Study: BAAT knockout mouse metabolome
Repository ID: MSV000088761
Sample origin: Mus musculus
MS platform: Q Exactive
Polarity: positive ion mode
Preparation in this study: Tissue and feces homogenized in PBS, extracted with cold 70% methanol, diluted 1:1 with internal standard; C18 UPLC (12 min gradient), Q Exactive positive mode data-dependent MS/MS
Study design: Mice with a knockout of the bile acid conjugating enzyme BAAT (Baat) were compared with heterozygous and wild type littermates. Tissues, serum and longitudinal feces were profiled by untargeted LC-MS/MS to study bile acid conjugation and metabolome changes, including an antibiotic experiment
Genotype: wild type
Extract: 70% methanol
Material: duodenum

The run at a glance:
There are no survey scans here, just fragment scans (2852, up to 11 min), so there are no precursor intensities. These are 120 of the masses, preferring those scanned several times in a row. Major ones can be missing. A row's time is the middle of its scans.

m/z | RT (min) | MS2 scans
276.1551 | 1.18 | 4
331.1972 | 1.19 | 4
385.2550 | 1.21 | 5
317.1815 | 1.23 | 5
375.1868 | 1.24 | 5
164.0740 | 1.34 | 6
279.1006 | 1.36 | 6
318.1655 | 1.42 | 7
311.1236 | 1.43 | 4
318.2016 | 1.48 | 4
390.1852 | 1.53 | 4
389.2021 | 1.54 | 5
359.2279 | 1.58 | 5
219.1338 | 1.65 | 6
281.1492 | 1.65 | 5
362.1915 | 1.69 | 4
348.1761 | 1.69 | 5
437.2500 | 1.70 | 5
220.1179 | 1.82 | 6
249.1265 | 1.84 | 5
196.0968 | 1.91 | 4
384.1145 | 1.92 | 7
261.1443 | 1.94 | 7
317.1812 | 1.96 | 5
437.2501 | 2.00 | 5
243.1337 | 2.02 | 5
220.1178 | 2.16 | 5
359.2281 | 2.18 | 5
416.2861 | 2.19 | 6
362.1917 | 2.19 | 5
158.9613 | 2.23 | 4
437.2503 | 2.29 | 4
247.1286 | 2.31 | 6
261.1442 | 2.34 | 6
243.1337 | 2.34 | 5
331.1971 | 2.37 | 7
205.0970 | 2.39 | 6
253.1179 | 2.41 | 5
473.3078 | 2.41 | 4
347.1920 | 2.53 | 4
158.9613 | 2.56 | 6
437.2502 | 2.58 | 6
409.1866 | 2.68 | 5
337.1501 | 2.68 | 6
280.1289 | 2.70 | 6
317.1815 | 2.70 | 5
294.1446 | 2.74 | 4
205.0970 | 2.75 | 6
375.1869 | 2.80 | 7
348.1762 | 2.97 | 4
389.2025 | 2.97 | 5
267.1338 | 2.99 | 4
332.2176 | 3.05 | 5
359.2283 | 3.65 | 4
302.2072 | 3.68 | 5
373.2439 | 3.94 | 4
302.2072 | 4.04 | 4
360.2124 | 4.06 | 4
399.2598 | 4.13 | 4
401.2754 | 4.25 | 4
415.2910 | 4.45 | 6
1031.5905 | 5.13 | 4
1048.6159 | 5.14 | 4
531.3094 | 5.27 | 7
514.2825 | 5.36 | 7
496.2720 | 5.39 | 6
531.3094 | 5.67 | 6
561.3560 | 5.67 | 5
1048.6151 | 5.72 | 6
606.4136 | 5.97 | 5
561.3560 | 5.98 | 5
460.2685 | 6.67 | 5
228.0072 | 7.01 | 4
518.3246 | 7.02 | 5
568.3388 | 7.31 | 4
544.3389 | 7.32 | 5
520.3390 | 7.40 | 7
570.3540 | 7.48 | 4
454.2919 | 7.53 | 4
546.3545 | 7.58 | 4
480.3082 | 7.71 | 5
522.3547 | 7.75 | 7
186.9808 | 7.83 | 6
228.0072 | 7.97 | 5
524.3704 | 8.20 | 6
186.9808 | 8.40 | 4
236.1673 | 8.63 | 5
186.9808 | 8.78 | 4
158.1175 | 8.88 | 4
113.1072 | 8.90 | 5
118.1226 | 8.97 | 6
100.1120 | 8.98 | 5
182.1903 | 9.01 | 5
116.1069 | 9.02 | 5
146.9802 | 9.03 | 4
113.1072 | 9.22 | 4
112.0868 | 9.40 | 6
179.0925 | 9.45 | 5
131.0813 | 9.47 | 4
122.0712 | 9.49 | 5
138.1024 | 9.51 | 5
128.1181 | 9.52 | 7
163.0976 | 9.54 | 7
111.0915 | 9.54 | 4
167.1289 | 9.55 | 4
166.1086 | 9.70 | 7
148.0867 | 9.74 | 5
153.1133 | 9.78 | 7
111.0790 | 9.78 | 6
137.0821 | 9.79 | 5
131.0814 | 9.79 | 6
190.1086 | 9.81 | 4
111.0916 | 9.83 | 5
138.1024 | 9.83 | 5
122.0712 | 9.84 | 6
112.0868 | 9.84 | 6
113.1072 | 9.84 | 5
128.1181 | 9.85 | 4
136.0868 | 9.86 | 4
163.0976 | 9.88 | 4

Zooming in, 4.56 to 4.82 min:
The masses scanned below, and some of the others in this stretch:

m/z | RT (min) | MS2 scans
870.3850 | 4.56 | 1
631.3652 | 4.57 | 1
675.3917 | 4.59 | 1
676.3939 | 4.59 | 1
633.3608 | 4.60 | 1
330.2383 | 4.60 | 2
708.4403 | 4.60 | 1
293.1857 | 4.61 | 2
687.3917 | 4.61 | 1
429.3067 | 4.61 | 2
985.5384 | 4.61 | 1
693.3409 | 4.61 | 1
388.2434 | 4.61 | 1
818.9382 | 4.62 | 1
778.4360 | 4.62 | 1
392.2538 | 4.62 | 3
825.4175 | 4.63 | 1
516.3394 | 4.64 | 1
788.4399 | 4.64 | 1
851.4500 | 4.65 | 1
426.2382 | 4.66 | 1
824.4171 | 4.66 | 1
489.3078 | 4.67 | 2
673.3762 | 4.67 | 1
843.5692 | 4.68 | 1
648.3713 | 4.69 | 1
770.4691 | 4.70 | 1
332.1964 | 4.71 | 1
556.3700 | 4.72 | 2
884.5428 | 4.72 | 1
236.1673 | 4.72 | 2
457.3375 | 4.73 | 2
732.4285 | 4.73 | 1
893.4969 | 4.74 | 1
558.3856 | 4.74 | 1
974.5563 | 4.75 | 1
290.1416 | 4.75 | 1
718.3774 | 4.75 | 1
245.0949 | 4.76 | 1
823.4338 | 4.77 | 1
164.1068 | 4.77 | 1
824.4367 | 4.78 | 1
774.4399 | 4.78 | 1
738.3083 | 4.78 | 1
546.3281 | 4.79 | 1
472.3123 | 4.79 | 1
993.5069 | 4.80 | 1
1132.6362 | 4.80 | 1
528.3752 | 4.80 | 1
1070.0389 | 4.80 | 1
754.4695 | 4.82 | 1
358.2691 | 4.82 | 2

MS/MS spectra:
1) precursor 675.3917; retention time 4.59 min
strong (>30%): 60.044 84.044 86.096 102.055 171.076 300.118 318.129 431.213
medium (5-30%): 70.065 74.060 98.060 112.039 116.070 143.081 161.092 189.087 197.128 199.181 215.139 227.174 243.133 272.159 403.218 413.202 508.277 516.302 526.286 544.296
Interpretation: Likely formula C30H54N6O11 ([M+H]+, ion C30H55N6O11+). Class: Carboxylic acids and derivatives.
Fragment ions: 60.044 = C2H6NO+; 70.065 = C4H8N+; 74.060 = C3H8NO+; 84.044 = C4H6NO+; 86.096 = C5H12N+; 98.060 = C5H8NO+; 102.055 = C4H8NO2+; 112.039 = C5H6NO2+; 116.070 = C5H10NO2+; 143.081 = C6H11N2O2+; 161.092 = C6H13N2O3+; 171.076 = C7H11N2O3+; 189.087 = C7H13N2O4+; 197.128 = C10H17N2O2+; 199.181 = C11H23N2O+; 215.139 = C10H19N2O3+; 227.174 = C12H23N2O2+; 243.133 = C11H19N2O4+; 272.159 = C12H22N3O4+; 300.118 = C12H18N3O6+; 318.129 = C12H20N3O7+; 431.213 = C18H31N4O8+; 516.302 = C23H42N5O8+ loss of C7H13NO3; 526.286 = C24H40N5O8+ loss of C6H15NO3; 544.296 = C24H42N5O9+ loss of C6H13NO2

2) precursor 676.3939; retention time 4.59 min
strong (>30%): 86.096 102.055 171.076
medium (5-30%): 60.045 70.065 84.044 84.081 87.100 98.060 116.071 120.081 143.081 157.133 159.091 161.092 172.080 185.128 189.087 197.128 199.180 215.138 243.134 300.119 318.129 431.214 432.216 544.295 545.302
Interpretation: Likely formula C30H54N6O11 ([M+H]+, ion C30H55N6O11+). The selected precursor is its M+1 isotope peak.

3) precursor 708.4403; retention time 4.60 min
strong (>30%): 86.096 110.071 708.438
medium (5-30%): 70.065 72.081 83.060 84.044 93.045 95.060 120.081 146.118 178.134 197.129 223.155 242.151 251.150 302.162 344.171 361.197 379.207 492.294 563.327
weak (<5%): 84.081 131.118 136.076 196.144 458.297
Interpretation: By mass alone: 146.118 C7H16NO2+, 120.081 C8H10N+, 110.071 C5H8N3+, 95.060 C5H7N2+, 93.045 C5H5N2+, 86.096 C5H12N+, 84.044 C4H6NO+, 83.060 C4H7N2+, 72.081 C4H10N+, 70.065 C4H8N+. Commonly read as 110.071 (histidine immonium), 86.096 (leucine or isoleucine immonium), 70.065 (proline immonium), though other structures fit.

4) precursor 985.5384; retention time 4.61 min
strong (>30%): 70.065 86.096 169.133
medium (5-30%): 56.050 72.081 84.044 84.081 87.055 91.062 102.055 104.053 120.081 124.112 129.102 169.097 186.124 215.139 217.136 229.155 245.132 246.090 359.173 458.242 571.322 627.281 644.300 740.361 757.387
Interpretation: By mass alone: 169.133 C9H17N2O+, 169.097 C8H13N2O2+, 129.102 C6H13N2O+, 124.112 C8H14N+, 120.081 C8H10N+, 102.055 C4H8NO2+, 87.055 C3H7N2O+, 86.096 C5H12N+, 84.081 C5H10N+, 84.044 C4H6NO+, 72.081 C4H10N+, 70.065 C4H8N+, 56.050 C3H6N+. Commonly read as 86.096 (leucine or isoleucine immonium), 84.081 (lysine or pipecolate immonium), 70.065 (proline immonium), though other structures fit.

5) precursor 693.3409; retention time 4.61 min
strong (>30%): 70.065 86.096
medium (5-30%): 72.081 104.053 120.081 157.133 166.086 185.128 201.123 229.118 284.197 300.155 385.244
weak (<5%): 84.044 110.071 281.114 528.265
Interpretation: Candidate ion formulas, none certain: C35H53N2O10S+, score 0.27. By mass alone: 157.133 C8H17N2O+, 120.081 C8H10N+, 86.096 C5H12N+, 72.081 C4H10N+, 70.065 C4H8N+. Commonly read as 120.081 (phenylalanine immonium), 86.096 (leucine or isoleucine immonium), 70.065 (proline immonium), though other structures fit.

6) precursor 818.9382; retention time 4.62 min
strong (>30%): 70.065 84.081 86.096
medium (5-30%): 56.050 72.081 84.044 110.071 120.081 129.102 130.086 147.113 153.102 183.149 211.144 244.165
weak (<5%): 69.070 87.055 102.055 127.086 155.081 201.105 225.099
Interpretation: By mass alone: 153.102 C8H13N2O+, 147.113 C6H15N2O2+, 130.086 C6H12NO2+, 129.102 C6H13N2O+, 120.081 C8H10N+, 110.071 C5H8N3+, 86.096 C5H12N+, 84.081 C5H10N+, 84.044 C4H6NO+, 72.081 C4H10N+, 70.065 C4H8N+, 56.050 C3H6N+. Commonly read as 120.081 (phenylalanine immonium), 86.096 (leucine or isoleucine immonium), 84.081 (lysine or pipecolate immonium), though other structures fit.

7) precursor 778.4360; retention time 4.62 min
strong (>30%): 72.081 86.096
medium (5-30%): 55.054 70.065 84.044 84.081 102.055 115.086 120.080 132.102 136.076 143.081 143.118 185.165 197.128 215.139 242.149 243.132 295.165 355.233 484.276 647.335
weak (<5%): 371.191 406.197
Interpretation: Ion formula probably C37H60N7O11+.
Fragment ions: 55.054 = C4H7+; 70.065 = C4H8N+; 72.081 = C4H10N+; 84.044 = C4H6NO+; 84.081 = C5H10N+; 86.096 = C5H12N+; 102.055 = C4H8NO2+; 115.086 = C5H11N2O+; 120.080 = C8H10N+; 132.102 = C6H14NO2+; 136.076 = C8H10NO+; 143.081 = C6H11N2O2+; 143.118 = C7H15N2O+; 185.165 = C10H21N2O+; 197.128 = C10H17N2O2+; 215.139 = C10H19N2O3+; 242.149 = C11H20N3O3+; 295.165 = C15H23N2O4+

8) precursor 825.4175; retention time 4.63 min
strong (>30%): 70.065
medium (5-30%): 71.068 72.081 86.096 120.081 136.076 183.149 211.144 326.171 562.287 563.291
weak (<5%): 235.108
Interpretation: By mass alone: 136.076 C8H10NO+, 120.081 C8H10N+, 86.096 C5H12N+, 72.081 C4H10N+, 70.065 C4H8N+. Commonly read as 136.076 (tyrosine immonium), 86.096 (leucine or isoleucine immonium), 70.065 (proline immonium), though other structures fit.

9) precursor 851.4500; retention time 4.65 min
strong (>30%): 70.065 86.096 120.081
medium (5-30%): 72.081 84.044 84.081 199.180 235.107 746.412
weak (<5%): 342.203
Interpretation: By mass alone: 120.081 C8H10N+, 86.096 C5H12N+, 84.081 C5H10N+, 84.044 C4H6NO+, 72.081 C4H10N+, 70.065 C4H8N+. Commonly read as 120.081 (phenylalanine immonium), 86.096 (leucine or isoleucine immonium), 70.065 (proline immonium), though other structures fit.

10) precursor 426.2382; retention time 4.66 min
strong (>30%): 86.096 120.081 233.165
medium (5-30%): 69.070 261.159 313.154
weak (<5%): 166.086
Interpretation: Likely formula C24H31N3O4 ([M+H]+, ion C24H32N3O4+).
Fragment ions: 69.070 = C5H9+; 86.096 = C5H12N+; 120.081 = C8H10N+; 166.086 = C9H12NO2+; 233.165 = C14H21N2O+ loss of C10H11NO3; 261.159 = C15H21N2O2+ loss of C9H11NO2; 313.154 = C18H21N2O3+ loss of C6H11NO
Possible structures for C24H31N3O4 [M+H]+ (probability): Phe-Leu-Phe, CC(C)CC(NC(=O)C(N)Cc1ccccc1)C(=O)NC(Cc1ccccc1)C(=O)O, p=25%; Leu-Phe-Phe, CC(C)CC(N)C(=O)NC(Cc1ccccc1)C(=O)NC(Cc1ccccc1)C(=O)O, p=14%; Phe-Phe-Leu, CC(C)CC(NC(=O)C(Cc1ccccc1)NC(=O)C(N)Cc1ccccc1)C(=O)O, p=4%; Phe-Ile-Phe, CCC(C)C(NC(=O)C(N)Cc1ccccc1)C(=O)NC(Cc1ccccc1)C(=O)O, p=3%; other, p=54%

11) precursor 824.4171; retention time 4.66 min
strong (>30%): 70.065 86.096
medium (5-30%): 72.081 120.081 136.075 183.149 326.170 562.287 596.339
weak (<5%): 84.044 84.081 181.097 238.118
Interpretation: By mass alone: 136.075 C8H10NO+, 120.081 C8H10N+, 86.096 C5H12N+, 72.081 C4H10N+, 70.065 C4H8N+. Commonly read as 120.081 (phenylalanine immonium), 86.096 (leucine or isoleucine immonium), 70.065 (proline immonium), though other structures fit.

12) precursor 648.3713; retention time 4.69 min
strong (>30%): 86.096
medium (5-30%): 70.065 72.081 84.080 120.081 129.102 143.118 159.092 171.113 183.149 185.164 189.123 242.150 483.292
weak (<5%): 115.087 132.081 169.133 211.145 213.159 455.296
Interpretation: By mass alone: 171.113 C8H15N2O2+, 159.092 C10H11N2+, 143.118 C7H15N2O+, 129.102 C6H13N2O+, 120.081 C8H10N+, 86.096 C5H12N+, 84.080 C5H10N+, 72.081 C4H10N+, 70.065 C4H8N+. Commonly read as 159.092 (tryptophan immonium), 120.081 (phenylalanine immonium), 86.096 (leucine or isoleucine immonium), though other structures fit.

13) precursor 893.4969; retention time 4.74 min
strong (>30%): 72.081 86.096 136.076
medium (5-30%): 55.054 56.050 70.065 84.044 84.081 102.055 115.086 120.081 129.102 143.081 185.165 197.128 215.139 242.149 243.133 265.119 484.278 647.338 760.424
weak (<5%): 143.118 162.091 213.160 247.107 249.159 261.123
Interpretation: By mass alone: 143.081 C6H11N2O2+, 136.076 C8H10NO+, 129.102 C6H13N2O+, 120.081 C8H10N+, 115.086 C5H11N2O+, 102.055 C4H8NO2+, 86.096 C5H12N+, 84.081 C5H10N+, 84.044 C4H6NO+, 72.081 C4H10N+, 70.065 C4H8N+, 56.050 C3H6N+, 55.054 C4H7+. Commonly read as 136.076 (tyrosine immonium), 86.096 (leucine or isoleucine immonium), 84.081 (lysine or pipecolate immonium), though other structures fit.

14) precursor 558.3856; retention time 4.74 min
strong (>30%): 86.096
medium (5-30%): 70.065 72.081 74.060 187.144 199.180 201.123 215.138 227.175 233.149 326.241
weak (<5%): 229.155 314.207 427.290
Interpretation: [M+H]+ of C27H51N5O7; a weak lead is CCC(C)C(NC(=O)C(N)CC(C)C)C(=O)NC(CO)C(=O)NC(CC(C)C)C(=O)NC(CC(C)C)C(=O)O or something close to it.
Fragment ions: 70.065 = C4H8N+; 72.081 = C4H10N+; 74.060 = C3H8NO+; 86.096 = C5H12N+; 187.144 = C9H19N2O2+; 199.180 = C11H23N2O+; 201.123 = C9H17N2O3+; 215.138 = C10H19N2O3+; 227.175 = C12H23N2O2+; 229.155 = C11H21N2O3+; 233.149 = C10H21N2O4+; 314.207 = C15H28N3O4+; 427.290 = C21H39N4O5+ loss of C6H13NO2

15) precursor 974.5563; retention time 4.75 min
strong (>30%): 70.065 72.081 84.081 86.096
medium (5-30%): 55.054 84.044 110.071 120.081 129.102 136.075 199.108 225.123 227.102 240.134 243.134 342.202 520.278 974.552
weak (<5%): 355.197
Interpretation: By mass alone: 136.075 C8H10NO+, 129.102 C6H13N2O+, 120.081 C8H10N+, 110.071 C5H8N3+, 86.096 C5H12N+, 84.081 C5H10N+, 84.044 C4H6NO+, 72.081 C4H10N+, 70.065 C4H8N+, 55.054 C4H7+. Commonly read as 110.071 (histidine immonium), 86.096 (leucine or isoleucine immonium), 84.081 (lysine or pipecolate immonium), though other structures fit.

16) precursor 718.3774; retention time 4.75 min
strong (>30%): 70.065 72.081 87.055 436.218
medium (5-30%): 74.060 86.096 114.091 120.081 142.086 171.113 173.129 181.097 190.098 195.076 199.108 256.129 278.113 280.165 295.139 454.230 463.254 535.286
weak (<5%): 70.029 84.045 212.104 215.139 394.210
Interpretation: Likely formula C34H51N7O10 ([M+H]+, ion C34H52N7O10+).
Fragment ions: 70.029 = C3H4NO+; 70.065 = C4H8N+; 72.081 = C4H10N+; 74.060 = C3H8NO+; 84.045 = C4H6NO+; 86.096 = C5H12N+; 87.055 = C3H7N2O+; 114.091 = C6H12NO+; 120.081 = C8H10N+; 142.086 = C7H12NO2+; 171.113 = C8H15N2O2+; 173.129 = C8H17N2O2+; 181.097 = C9H13N2O2+; 190.098 = C10H12N3O+; 195.076 = C9H11N2O3+; 199.108 = C9H15N2O3+; 215.139 = C10H19N2O3+; 256.129 = C11H18N3O4+; 278.113 = C13H16N3O4+; 280.165 = C14H22N3O3+; 454.230 = C20H32N5O7+; 535.286 = C25H39N6O7+ loss of C9H13NO3
Possible structures for C34H51N7O10 [M+H]+ (probability): CC(=O)NC(C(=O)NC(CC(N)=O)C(=O)N1CCCC1C(=O)NC(C(=O)NC(C(=O)NC(Cc1ccccc1)C(=O)O)C(C)C)C(C)O)C(C)C (in silico), p=18%; other, p=82%

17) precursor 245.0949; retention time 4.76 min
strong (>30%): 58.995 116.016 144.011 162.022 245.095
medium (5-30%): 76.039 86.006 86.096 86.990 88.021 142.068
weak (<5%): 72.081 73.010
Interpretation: Ion formula probably C10H17N2O3S+.
Fragment ions: 58.995 = C2H3S+ loss of C8H14N2O3; 72.081 = C4H10N+ loss of C6H7NO3S; 73.010 = C3H5S+ loss of C7H12N2O3; 76.039 = C2H6NO2+ loss of C8H11NOS; 86.006 = C3H4NS+ loss of C7H13NO3; 86.096 = C5H12N+ loss of C5H5NO3S; 86.990 = C3H3OS+ loss of C7H14N2O2; 88.021 = C3H6NS+ loss of C7H11NO3; 116.016 = C4H6NOS+ loss of C6H11NO2; 142.068 = C7H12NS+ loss of C3H5NO3; 144.011 = C5H6NO2S+ loss of C5H11NO; 162.022 = C5H8NO3S+ loss of C5H9N; 245.095 = C10H17N2O3S+ (precursor)
Possible structures for C10H16N2O3S [M+H]+ (probability): CCC(C)C1=NC(C(=O)NCC(=O)O)CS1 (in silico), p=11%; other, p=89%

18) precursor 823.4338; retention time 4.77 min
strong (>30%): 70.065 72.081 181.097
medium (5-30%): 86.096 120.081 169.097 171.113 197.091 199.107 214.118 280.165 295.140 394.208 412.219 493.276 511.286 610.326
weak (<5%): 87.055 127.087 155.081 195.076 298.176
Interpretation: Likely formula C41H58N8O10 ([M+H]+, ion C41H59N8O10+).
Fragment ions: 70.065 = C4H8N+; 72.081 = C4H10N+; 86.096 = C5H12N+; 87.055 = C3H7N2O+; 120.081 = C8H10N+; 127.087 = C6H11N2O+; 155.081 = C7H11N2O2+; 169.097 = C8H13N2O2+; 171.113 = C8H15N2O2+; 181.097 = C9H13N2O2+; 195.076 = C9H11N2O3+; 197.091 = C9H13N2O3+; 199.107 = C9H15N2O3+; 214.118 = C9H16N3O3+; 280.165 = C14H22N3O3+; 412.219 = C18H30N5O6+; 511.286 = C23H39N6O7+; 610.326 = C37H44N3O5+

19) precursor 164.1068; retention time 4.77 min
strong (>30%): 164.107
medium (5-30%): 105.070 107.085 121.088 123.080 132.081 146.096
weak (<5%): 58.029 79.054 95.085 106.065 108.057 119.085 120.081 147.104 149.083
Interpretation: The ion is C10H14NO+.
Fragment ions: 58.029 = C2H4NO+ loss of C8H10; 79.054 = C6H7+ loss of C4H7NO; 95.085 = C7H11+ loss of C3H3NO; 105.070 = C8H9+ loss of C2H5NO; 106.065 = C7H8N+ loss of C3H6O; 107.085 = C8H11+ loss of C2H3NO; 119.085 = C9H11+ loss of CH3NO; 120.081 = C8H10N+ loss of C2H4O; 121.088 = C8H11N+•; 123.080 = C8H11O+ loss of C2H3N; 132.081 = C9H10N+ loss of CH4O; 146.096 = C10H12N+ loss of H2O; 147.104 = C10H13N+•; 164.107 = C10H14NO+ (precursor)

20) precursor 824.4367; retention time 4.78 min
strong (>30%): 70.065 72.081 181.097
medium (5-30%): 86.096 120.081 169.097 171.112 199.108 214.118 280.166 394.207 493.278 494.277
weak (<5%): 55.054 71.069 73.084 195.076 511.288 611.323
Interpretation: Likely formula C41H58N8O10 ([M+H]+, ion C41H59N8O10+). The selected precursor is its M+1 isotope peak.

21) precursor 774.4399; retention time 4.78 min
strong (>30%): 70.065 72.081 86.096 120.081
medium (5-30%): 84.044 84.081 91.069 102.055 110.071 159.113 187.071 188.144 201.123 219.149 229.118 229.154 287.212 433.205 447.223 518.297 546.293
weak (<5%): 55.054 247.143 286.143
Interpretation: Likely formula C38H59N7O10 ([M+H]+, ion C38H60N7O10+).
Fragment ions: 55.054 = C4H7+; 70.065 = C4H8N+; 72.081 = C4H10N+; 84.044 = C4H6NO+; 84.081 = C5H10N+; 86.096 = C5H12N+; 102.055 = C4H8NO2+; 110.071 = C5H8N3+; 120.081 = C8H10N+; 159.113 = C7H15N2O2+; 187.071 = C7H11N2O4+; 188.144 = C13H18N+; 201.123 = C9H17N2O3+; 219.149 = C13H19N2O+; 229.118 = C10H17N2O4+; 229.154 = C11H21N2O3+; 286.143 = C17H20NO3+; 287.212 = C18H27N2O+; 433.205 = C20H33O10+

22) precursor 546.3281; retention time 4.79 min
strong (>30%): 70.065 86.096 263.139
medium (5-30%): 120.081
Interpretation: Ion formula probably C28H44N5O6+.
Fragment ions: 70.065 = C4H8N+; 86.096 = C5H12N+; 120.081 = C8H10N+; 263.139 = C14H19N2O3+

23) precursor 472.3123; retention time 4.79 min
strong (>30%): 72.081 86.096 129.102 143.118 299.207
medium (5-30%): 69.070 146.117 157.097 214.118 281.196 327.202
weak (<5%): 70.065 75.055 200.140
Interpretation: Likely formula C22H41N5O6 ([M+H]+, ion C22H42N5O6+).
Fragment ions: 69.070 = C5H9+; 70.065 = C4H8N+; 72.081 = C4H10N+; 75.055 = C2H7N2O+; 86.096 = C5H12N+; 129.102 = C6H13N2O+; 143.118 = C7H15N2O+; 146.117 = C7H16NO2+; 157.097 = C7H13N2O2+; 200.140 = C9H18N3O2+; 214.118 = C9H16N3O3+; 299.207 = C14H27N4O3+ loss of C8H15NO3; 327.202 = C15H27N4O4+ loss of C7H15NO2

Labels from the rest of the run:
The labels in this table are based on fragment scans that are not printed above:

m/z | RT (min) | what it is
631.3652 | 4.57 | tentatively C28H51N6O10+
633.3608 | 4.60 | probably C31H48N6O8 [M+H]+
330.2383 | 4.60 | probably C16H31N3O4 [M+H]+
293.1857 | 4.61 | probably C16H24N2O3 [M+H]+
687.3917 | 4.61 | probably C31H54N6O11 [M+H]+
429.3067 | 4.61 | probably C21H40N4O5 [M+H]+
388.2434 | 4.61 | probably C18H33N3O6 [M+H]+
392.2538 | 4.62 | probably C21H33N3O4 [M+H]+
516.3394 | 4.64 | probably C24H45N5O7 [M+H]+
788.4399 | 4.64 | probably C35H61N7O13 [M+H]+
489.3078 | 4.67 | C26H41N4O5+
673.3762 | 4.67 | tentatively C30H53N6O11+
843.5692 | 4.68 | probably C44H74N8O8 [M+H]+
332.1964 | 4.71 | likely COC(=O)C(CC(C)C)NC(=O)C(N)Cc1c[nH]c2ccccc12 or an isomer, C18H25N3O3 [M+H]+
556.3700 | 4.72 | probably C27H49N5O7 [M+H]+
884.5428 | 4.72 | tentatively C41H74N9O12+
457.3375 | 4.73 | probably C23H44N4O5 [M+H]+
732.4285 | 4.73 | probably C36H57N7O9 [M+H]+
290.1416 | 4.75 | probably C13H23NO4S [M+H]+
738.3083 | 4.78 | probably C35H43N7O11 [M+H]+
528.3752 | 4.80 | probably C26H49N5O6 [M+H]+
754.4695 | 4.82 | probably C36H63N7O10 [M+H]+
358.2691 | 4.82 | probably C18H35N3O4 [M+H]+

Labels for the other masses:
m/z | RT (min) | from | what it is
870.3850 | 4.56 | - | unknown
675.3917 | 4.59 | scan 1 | probably C30H54N6O11 [M+H]+
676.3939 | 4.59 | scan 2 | perhaps an isotope peak of C30H55N6O11+
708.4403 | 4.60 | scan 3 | unknown
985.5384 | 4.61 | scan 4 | unknown
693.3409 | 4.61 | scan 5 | unknown
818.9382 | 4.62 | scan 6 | unknown
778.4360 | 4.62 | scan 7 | tentatively C37H60N7O11+
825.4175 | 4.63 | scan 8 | unknown
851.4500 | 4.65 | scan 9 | unknown
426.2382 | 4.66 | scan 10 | probably C24H31N3O4 [M+H]+
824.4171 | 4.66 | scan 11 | unknown
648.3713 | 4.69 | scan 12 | unknown
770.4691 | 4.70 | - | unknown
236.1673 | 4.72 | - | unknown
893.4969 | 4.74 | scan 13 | unknown
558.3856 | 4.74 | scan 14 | tentatively CCC(C)C(NC(=O)C(N)CC(C)C)C(=O)NC(CO)C(=O)NC(CC(C)C)C(=O)NC(CC(C)C)C(=O)O or an isomer, C27H51N5O7 [M+H]+
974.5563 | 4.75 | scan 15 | unknown
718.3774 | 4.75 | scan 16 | probably C34H51N7O10 [M+H]+
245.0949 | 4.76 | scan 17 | tentatively C10H17N2O3S+
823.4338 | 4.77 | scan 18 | probably C41H58N8O10 [M+H]+
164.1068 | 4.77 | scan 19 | C10H14NO+
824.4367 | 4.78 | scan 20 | perhaps an isotope peak of C41H59N8O10+
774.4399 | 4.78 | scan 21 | probably C38H59N7O10 [M+H]+
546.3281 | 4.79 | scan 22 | tentatively C28H44N5O6+
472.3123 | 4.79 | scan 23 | probably C22H41N5O6 [M+H]+
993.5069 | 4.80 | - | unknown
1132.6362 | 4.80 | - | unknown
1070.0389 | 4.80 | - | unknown